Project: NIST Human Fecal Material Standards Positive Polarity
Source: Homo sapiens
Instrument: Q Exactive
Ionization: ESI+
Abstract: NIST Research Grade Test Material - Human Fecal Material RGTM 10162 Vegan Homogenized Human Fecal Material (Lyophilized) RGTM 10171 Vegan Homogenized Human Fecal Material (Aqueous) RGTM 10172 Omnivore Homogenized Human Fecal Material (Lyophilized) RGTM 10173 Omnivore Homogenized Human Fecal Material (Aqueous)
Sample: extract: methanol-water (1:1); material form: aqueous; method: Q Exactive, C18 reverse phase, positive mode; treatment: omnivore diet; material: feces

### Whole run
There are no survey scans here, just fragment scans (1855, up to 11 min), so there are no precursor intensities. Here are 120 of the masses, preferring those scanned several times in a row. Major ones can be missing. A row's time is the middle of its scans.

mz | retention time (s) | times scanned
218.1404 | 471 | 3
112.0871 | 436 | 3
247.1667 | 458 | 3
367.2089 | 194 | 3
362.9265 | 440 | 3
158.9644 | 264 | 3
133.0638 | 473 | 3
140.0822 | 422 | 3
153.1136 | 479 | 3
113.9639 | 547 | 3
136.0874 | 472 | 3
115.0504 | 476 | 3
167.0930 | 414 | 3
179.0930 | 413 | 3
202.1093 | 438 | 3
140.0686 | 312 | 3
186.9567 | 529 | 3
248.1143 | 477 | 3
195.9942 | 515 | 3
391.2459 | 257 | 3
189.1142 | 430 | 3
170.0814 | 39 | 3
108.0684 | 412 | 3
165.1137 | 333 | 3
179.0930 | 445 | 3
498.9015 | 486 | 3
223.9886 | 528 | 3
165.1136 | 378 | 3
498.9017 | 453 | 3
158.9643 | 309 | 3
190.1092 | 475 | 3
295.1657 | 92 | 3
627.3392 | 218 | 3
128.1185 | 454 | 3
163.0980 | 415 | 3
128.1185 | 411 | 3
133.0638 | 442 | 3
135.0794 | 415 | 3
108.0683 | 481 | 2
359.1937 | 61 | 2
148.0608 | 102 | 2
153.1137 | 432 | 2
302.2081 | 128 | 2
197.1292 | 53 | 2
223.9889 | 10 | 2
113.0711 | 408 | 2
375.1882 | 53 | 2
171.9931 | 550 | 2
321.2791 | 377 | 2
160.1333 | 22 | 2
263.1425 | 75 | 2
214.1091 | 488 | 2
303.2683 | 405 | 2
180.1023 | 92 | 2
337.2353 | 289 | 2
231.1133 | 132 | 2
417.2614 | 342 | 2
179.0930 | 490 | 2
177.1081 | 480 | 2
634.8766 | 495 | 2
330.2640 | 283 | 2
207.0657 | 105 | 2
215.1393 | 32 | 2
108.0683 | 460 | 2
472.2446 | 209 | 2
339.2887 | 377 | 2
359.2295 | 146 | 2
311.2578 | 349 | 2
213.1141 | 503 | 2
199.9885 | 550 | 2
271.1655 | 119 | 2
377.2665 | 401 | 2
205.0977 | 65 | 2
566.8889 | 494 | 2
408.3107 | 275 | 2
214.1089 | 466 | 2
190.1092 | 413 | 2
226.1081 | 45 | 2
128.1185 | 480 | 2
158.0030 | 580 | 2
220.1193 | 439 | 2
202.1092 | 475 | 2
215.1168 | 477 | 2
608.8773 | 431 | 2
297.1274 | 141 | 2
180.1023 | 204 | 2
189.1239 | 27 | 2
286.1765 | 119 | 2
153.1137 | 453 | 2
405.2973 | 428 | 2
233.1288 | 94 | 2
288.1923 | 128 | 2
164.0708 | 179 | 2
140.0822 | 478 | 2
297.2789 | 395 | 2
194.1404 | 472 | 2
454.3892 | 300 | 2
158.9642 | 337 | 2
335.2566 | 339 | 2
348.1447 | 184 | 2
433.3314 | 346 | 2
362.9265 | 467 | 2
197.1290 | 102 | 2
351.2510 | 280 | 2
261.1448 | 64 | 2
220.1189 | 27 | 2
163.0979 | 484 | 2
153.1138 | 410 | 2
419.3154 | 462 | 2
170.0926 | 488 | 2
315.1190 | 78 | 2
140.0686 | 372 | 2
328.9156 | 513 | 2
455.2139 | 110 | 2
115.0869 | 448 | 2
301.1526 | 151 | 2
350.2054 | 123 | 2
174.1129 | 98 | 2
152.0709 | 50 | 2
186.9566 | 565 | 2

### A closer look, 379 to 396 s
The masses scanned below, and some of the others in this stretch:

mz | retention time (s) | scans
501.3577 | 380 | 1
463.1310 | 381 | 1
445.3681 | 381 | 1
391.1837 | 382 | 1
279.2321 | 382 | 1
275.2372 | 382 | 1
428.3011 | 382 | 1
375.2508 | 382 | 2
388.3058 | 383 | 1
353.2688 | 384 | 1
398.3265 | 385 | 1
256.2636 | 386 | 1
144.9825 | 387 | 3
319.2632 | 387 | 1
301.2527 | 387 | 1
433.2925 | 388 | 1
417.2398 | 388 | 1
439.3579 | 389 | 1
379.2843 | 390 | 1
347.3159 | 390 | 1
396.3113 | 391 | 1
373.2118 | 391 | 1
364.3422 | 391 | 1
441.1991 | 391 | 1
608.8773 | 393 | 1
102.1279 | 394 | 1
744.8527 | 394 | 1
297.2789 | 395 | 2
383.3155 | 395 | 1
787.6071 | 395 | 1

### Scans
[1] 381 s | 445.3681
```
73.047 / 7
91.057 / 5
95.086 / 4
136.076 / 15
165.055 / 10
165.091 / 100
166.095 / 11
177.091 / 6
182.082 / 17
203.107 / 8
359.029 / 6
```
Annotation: Ion C29H49O3+, likely [M+H]+ of C29H48O3; structure open. Likely class: Prenol lipids.
Peak assignments: m/z 203.107 C13H15O2+; m/z 177.091 C11H13O2+; m/z 165.091 C10H13O2+; m/z 165.055 C9H9O3+; m/z 95.086 C7H11+

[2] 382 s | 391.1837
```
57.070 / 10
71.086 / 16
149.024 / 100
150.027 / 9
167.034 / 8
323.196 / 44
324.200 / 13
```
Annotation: Best ion formula, uncertain: C15H27N4O8+. This spectrum alone may not be enough to confirm it.
Peak assignments: m/z 167.034 C8H7O4+; m/z 149.024 C8H5O3+; m/z 71.086 C5H11+; m/z 57.070 C4H9+

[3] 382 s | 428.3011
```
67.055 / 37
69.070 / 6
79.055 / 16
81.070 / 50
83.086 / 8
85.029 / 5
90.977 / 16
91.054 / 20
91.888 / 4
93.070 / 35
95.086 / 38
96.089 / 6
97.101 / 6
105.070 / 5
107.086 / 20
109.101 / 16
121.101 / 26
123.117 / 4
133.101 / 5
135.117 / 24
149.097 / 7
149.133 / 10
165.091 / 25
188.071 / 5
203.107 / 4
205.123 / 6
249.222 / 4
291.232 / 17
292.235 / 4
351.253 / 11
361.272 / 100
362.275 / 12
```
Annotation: Ion C23H42NO6+, likely [M+NH4]+ of C23H38O6; structure open.
Peak assignments: m/z 351.253 C21H35O4+ (loss of C2H7NO2); m/z 291.232 C19H31O2+; m/z 249.222 C17H29O+; m/z 205.123 C13H17O2+; m/z 203.107 C13H15O2+; m/z 188.071 C11H10NO2+; m/z 165.091 C10H13O2+; m/z 149.133 C11H17+; m/z 149.097 C10H13O+; m/z 135.117 C10H15+; m/z 133.101 C10H13+; m/z 123.117 C9H15+; m/z 121.101 C9H13+; m/z 109.101 C8H13+; m/z 107.086 C8H11+; m/z 105.070 C8H9+; m/z 97.101 C7H13+; m/z 95.086 C7H11+; m/z 93.070 C7H9+; m/z 91.054 C7H7+; m/z 85.029 C4H5O2+; m/z 83.086 C6H11+; m/z 81.070 C6H9+; m/z 79.055 C6H7+; m/z 69.070 C5H9+; m/z 67.055 C5H7+

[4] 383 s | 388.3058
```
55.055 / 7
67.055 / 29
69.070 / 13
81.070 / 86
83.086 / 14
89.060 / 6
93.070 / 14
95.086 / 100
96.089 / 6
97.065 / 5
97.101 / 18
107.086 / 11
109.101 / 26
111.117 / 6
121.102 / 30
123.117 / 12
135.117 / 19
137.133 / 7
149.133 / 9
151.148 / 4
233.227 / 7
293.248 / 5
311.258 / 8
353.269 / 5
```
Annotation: [M+NH4]+ of C21H38O5; a weak lead is 1,4r-diacetoxy-2r-hydroxy-n-heptadeca-16-ene, C=CCCCCCCCCCCCC(CC(O)COC(C)=O)OC(C)=O or something close to it. Likely class: Fatty Acyls.
Peak assignments: m/z 353.269 C21H37O4+ (loss of H2O + NH3); m/z 311.258 C19H35O3+ (loss of C2H7NO2); m/z 293.248 C19H33O2+; m/z 151.148 C11H19+; m/z 149.133 C11H17+; m/z 137.133 C10H17+; m/z 135.117 C10H15+; m/z 123.117 C9H15+; m/z 121.102 C9H13+; m/z 111.117 C8H15+; m/z 109.101 C8H13+; m/z 107.086 C8H11+; m/z 97.101 C7H13+; m/z 97.065 C6H9O+; m/z 95.086 C7H11+; m/z 93.070 C7H9+; m/z 83.086 C6H11+; m/z 81.070 C6H9+; m/z 69.070 C5H9+; m/z 67.055 C5H7+; m/z 55.055 C4H7+
Structure candidates for C21H38O5 [M+NH4]+, most likely first: 1,4r-diacetoxy-2r-hydroxy-n-heptadeca-16-ene, C=CCCCCCCCCCCCC(CC(O)COC(C)=O)OC(C)=O, p=0.23; 1,2r-diacetoxy-4r-hydroxy-n-heptadeca-16-ene, C=CCCCCCCCCCCCC(O)CC(COC(C)=O)OC(C)=O, p=0.10; [(2R,4R)-2-acetyloxy-1-hydroxyheptadec-16-en-4-yl] acetate, C=CCCCCCCCCCCCC(CC(CO)OC(C)=O)OC(C)=O, p=0.06; other, p=0.61

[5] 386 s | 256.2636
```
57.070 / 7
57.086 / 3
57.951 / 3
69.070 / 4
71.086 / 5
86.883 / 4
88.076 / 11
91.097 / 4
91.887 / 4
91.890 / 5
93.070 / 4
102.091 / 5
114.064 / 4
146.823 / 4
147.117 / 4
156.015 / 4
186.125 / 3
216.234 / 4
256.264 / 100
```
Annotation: Ion C16H34NO+, likely [M+H]+ of C16H33NO; structure open.

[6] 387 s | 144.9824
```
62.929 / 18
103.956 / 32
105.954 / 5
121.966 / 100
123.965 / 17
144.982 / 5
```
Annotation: Reads as inorganic or metal-containing ion.

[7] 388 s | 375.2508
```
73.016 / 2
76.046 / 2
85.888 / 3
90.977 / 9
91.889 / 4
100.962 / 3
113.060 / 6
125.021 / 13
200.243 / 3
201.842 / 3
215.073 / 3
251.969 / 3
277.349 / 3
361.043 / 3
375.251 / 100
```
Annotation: Best ion formula, uncertain: C21H36NaO4+.

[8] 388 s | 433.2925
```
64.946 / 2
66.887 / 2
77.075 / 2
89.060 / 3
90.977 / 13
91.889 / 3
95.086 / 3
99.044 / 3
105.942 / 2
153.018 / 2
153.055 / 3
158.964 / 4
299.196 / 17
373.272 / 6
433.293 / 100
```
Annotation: Losses from the precursor: C2H4O2 to 373.272. Fragments with one fitting formula: 153.055 C8H9O3+, 99.044 C5H7O2+, 95.086 C7H11+, 89.060 C4H9O2+. No confident formula. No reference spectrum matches.

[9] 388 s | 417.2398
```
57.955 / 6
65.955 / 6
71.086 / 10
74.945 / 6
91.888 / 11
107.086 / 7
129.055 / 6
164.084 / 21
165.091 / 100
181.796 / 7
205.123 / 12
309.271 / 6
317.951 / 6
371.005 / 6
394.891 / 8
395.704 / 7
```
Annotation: Fragments with one fitting formula: 129.055 C6H9O3+, 107.086 C8H11+, 71.086 C5H11+. Candidate ion formulas, none certain: C21H38O6P+ 0.30. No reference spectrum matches.

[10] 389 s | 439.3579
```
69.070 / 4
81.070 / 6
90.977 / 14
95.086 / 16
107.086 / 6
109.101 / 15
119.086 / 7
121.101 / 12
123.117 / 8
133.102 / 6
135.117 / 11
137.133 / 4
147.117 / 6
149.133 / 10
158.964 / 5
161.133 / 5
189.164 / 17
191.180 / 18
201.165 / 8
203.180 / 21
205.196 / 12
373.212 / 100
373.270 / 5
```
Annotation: The ion is C30H47O2+.
Peak assignments: m/z 205.196 C15H25+; m/z 203.180 C15H23+; m/z 201.165 C15H21+; m/z 191.180 C14H23+; m/z 189.164 C14H21+; m/z 161.133 C12H17+; m/z 149.133 C11H17+; m/z 147.117 C11H15+; m/z 137.133 C10H17+; m/z 135.117 C10H15+; m/z 133.102 C10H13+; m/z 123.117 C9H15+; m/z 121.101 C9H13+; m/z 119.086 C9H11+; m/z 109.101 C8H13+; m/z 107.086 C8H11+; m/z 95.086 C7H11+; m/z 81.070 C6H9+; m/z 69.070 C5H9+

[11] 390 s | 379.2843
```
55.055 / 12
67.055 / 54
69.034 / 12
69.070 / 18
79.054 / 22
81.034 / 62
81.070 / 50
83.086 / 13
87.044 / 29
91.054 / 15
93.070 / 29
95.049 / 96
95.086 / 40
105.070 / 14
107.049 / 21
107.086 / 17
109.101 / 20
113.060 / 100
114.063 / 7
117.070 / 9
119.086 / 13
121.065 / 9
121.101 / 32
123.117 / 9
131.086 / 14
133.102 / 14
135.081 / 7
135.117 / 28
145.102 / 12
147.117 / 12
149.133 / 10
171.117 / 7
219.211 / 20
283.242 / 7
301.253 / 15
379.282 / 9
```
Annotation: Best ion formula, uncertain: C23H39O4+.
Peak assignments: m/z 379.282 C23H39O4+ (precursor); m/z 301.253 C21H33O+ (loss of C2H6O3); m/z 283.242 C21H31+; m/z 219.211 C16H27+; m/z 171.117 C13H15+; m/z 149.133 C11H17+; m/z 147.117 C11H15+; m/z 145.102 C11H13+; m/z 135.117 C10H15+; m/z 135.081 C9H11O+; m/z 133.102 C10H13+; m/z 131.086 C10H11+; m/z 123.117 C9H15+; m/z 121.101 C9H13+; m/z 121.065 C8H9O+; m/z 119.086 C9H11+; m/z 117.070 C9H9+; m/z 113.060 C6H9O2+; m/z 109.101 C8H13+; m/z 107.086 C8H11+; m/z 107.049 C7H7O+; m/z 105.070 C8H9+; m/z 95.086 C7H11+; m/z 95.049 C6H7O+; m/z 93.070 C7H9+; m/z 91.054 C7H7+; m/z 87.044 C4H7O2+; m/z 83.086 C6H11+; m/z 81.070 C6H9+; m/z 81.034 C5H5O+; m/z 79.054 C6H7+; m/z 69.070 C5H9+; m/z 69.034 C4H5O+; m/z 67.055 C5H7+; m/z 55.055 C4H7+

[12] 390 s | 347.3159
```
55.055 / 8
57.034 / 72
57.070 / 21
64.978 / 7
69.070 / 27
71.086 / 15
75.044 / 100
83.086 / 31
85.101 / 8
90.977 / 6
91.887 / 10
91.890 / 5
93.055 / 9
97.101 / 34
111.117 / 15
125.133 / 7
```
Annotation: Ion C20H43O4+, likely [M+H]+ of C20H42O4; structure open.
Peak assignments: m/z 125.133 C9H17+; m/z 111.117 C8H15+; m/z 97.101 C7H13+; m/z 93.055 C3H9O3+; m/z 85.101 C6H13+; m/z 83.086 C6H11+; m/z 75.044 C3H7O2+; m/z 71.086 C5H11+; m/z 69.070 C5H9+; m/z 57.070 C4H9+; m/z 57.034 C3H5O+; m/z 55.055 C4H7+
Structure candidates for C20H42O4 [M+H]+, most likely first: 3-(2-hydroxyheptadecoxy)propane-1,2-diol, CCCCCCCCCCCCCCCC(O)COCC(O)CO, p=0.05; 1-O-(2R-methoxy-hexadecyl)-glycerol, CCCCCCCCCCCCCCC(COCC(O)CO)OC, p=0.05; other, p=0.90

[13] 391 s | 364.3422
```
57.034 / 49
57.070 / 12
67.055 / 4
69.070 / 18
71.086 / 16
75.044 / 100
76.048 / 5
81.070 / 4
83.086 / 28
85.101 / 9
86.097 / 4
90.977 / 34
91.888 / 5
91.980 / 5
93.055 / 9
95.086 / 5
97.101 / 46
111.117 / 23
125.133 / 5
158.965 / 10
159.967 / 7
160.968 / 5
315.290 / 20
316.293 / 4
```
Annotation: Comes out with scan 12, and together they fit one molecule, C20H42O4, as [M+H]+ there and [M+NH4]+ here. [M+NH4]+ of C20H42O4; a weak lead is 1-O-(2R-methoxy-hexadecyl)-glycerol, CCCCCCCCCCCCCCC(COCC(O)CO)OC or something close to it.
Peak assignments: m/z 315.290 C19H39O3+; m/z 125.133 C9H17+; m/z 111.117 C8H15+; m/z 97.101 C7H13+; m/z 95.086 C7H11+; m/z 93.055 C3H9O3+; m/z 85.101 C6H13+; m/z 83.086 C6H11+; m/z 81.070 C6H9+; m/z 75.044 C3H7O2+; m/z 71.086 C5H11+; m/z 69.070 C5H9+; m/z 67.055 C5H7+; m/z 57.070 C4H9+; m/z 57.034 C3H5O+

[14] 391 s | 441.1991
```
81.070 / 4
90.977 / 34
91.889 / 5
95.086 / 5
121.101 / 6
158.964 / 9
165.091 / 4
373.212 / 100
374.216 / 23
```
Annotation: Fragments with one fitting formula: 121.101 C9H13+, 95.086 C7H11+. No confident formula. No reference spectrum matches.

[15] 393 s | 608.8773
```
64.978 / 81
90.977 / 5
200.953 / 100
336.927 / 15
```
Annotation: Reads as inorganic or metal-containing ion.

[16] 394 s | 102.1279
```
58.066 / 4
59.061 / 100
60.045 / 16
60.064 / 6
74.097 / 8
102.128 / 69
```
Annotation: The ion is C6H16N+. Some main peaks are unassigned, so the spectrum may be mixed.

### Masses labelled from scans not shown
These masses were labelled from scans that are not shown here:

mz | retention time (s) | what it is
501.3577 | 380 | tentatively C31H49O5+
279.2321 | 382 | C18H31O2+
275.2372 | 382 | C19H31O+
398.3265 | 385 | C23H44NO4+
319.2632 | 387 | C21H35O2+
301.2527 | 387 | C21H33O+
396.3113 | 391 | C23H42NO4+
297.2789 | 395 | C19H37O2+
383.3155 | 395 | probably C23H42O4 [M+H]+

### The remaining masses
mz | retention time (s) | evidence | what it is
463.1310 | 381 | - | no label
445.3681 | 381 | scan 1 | probably C29H48O3 [M+H]+
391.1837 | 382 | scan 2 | tentatively C15H27N4O8+
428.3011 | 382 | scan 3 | probably C23H38O6 [M+NH4]+
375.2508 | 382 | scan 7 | tentatively C21H36NaO4+
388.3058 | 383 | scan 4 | tentatively 1,4r-diacetoxy-2r-hydroxy-n-heptadeca-16-ene or an isomer, C21H38O5 [M+NH4]+
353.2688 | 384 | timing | probably [M+H-H2O]+ of the molecule that gives 388.3058 (tentatively 1,4r-diacetoxy-2r-hydroxy-n-heptadeca-16-ene or an isomer)
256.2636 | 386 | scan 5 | probably C16H33NO [M+H]+
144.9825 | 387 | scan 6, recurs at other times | probably an inorganic or metal-containing ion (perhaps background, or a peak's tail)
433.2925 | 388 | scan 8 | no label
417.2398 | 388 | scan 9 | no label
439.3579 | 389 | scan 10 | C30H47O2+
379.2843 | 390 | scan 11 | tentatively C23H39O4+
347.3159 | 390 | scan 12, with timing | probably [M+H]+ of the molecule that gives 364.3422 (tentatively 1-O-(2R-methoxy-hexadecyl)-glycerol or an isomer)
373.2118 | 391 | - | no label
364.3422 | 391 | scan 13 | tentatively 1-O-(2R-methoxy-hexadecyl)-glycerol or an isomer, C20H42O4 [M+NH4]+
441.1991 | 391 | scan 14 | no label
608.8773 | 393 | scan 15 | probably an inorganic or metal-containing ion
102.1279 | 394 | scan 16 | probably C6H16N+ (the spectrum may be mixed)
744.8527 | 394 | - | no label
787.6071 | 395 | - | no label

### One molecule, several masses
- At 383 s, 2 masses probably come from one molecule, tentatively 1,4r-diacetoxy-2r-hydroxy-n-heptadeca-16-ene or an isomer (C21H38O5): 388.3058 [M+NH4]+ and 353.2688 [M+H-H2O]+.
- At 391 s, 2 masses probably come from one molecule, tentatively 1-O-(2R-methoxy-hexadecyl)-glycerol or an isomer (C20H42O4): 364.3422 [M+NH4]+ and 347.3159 [M+H]+.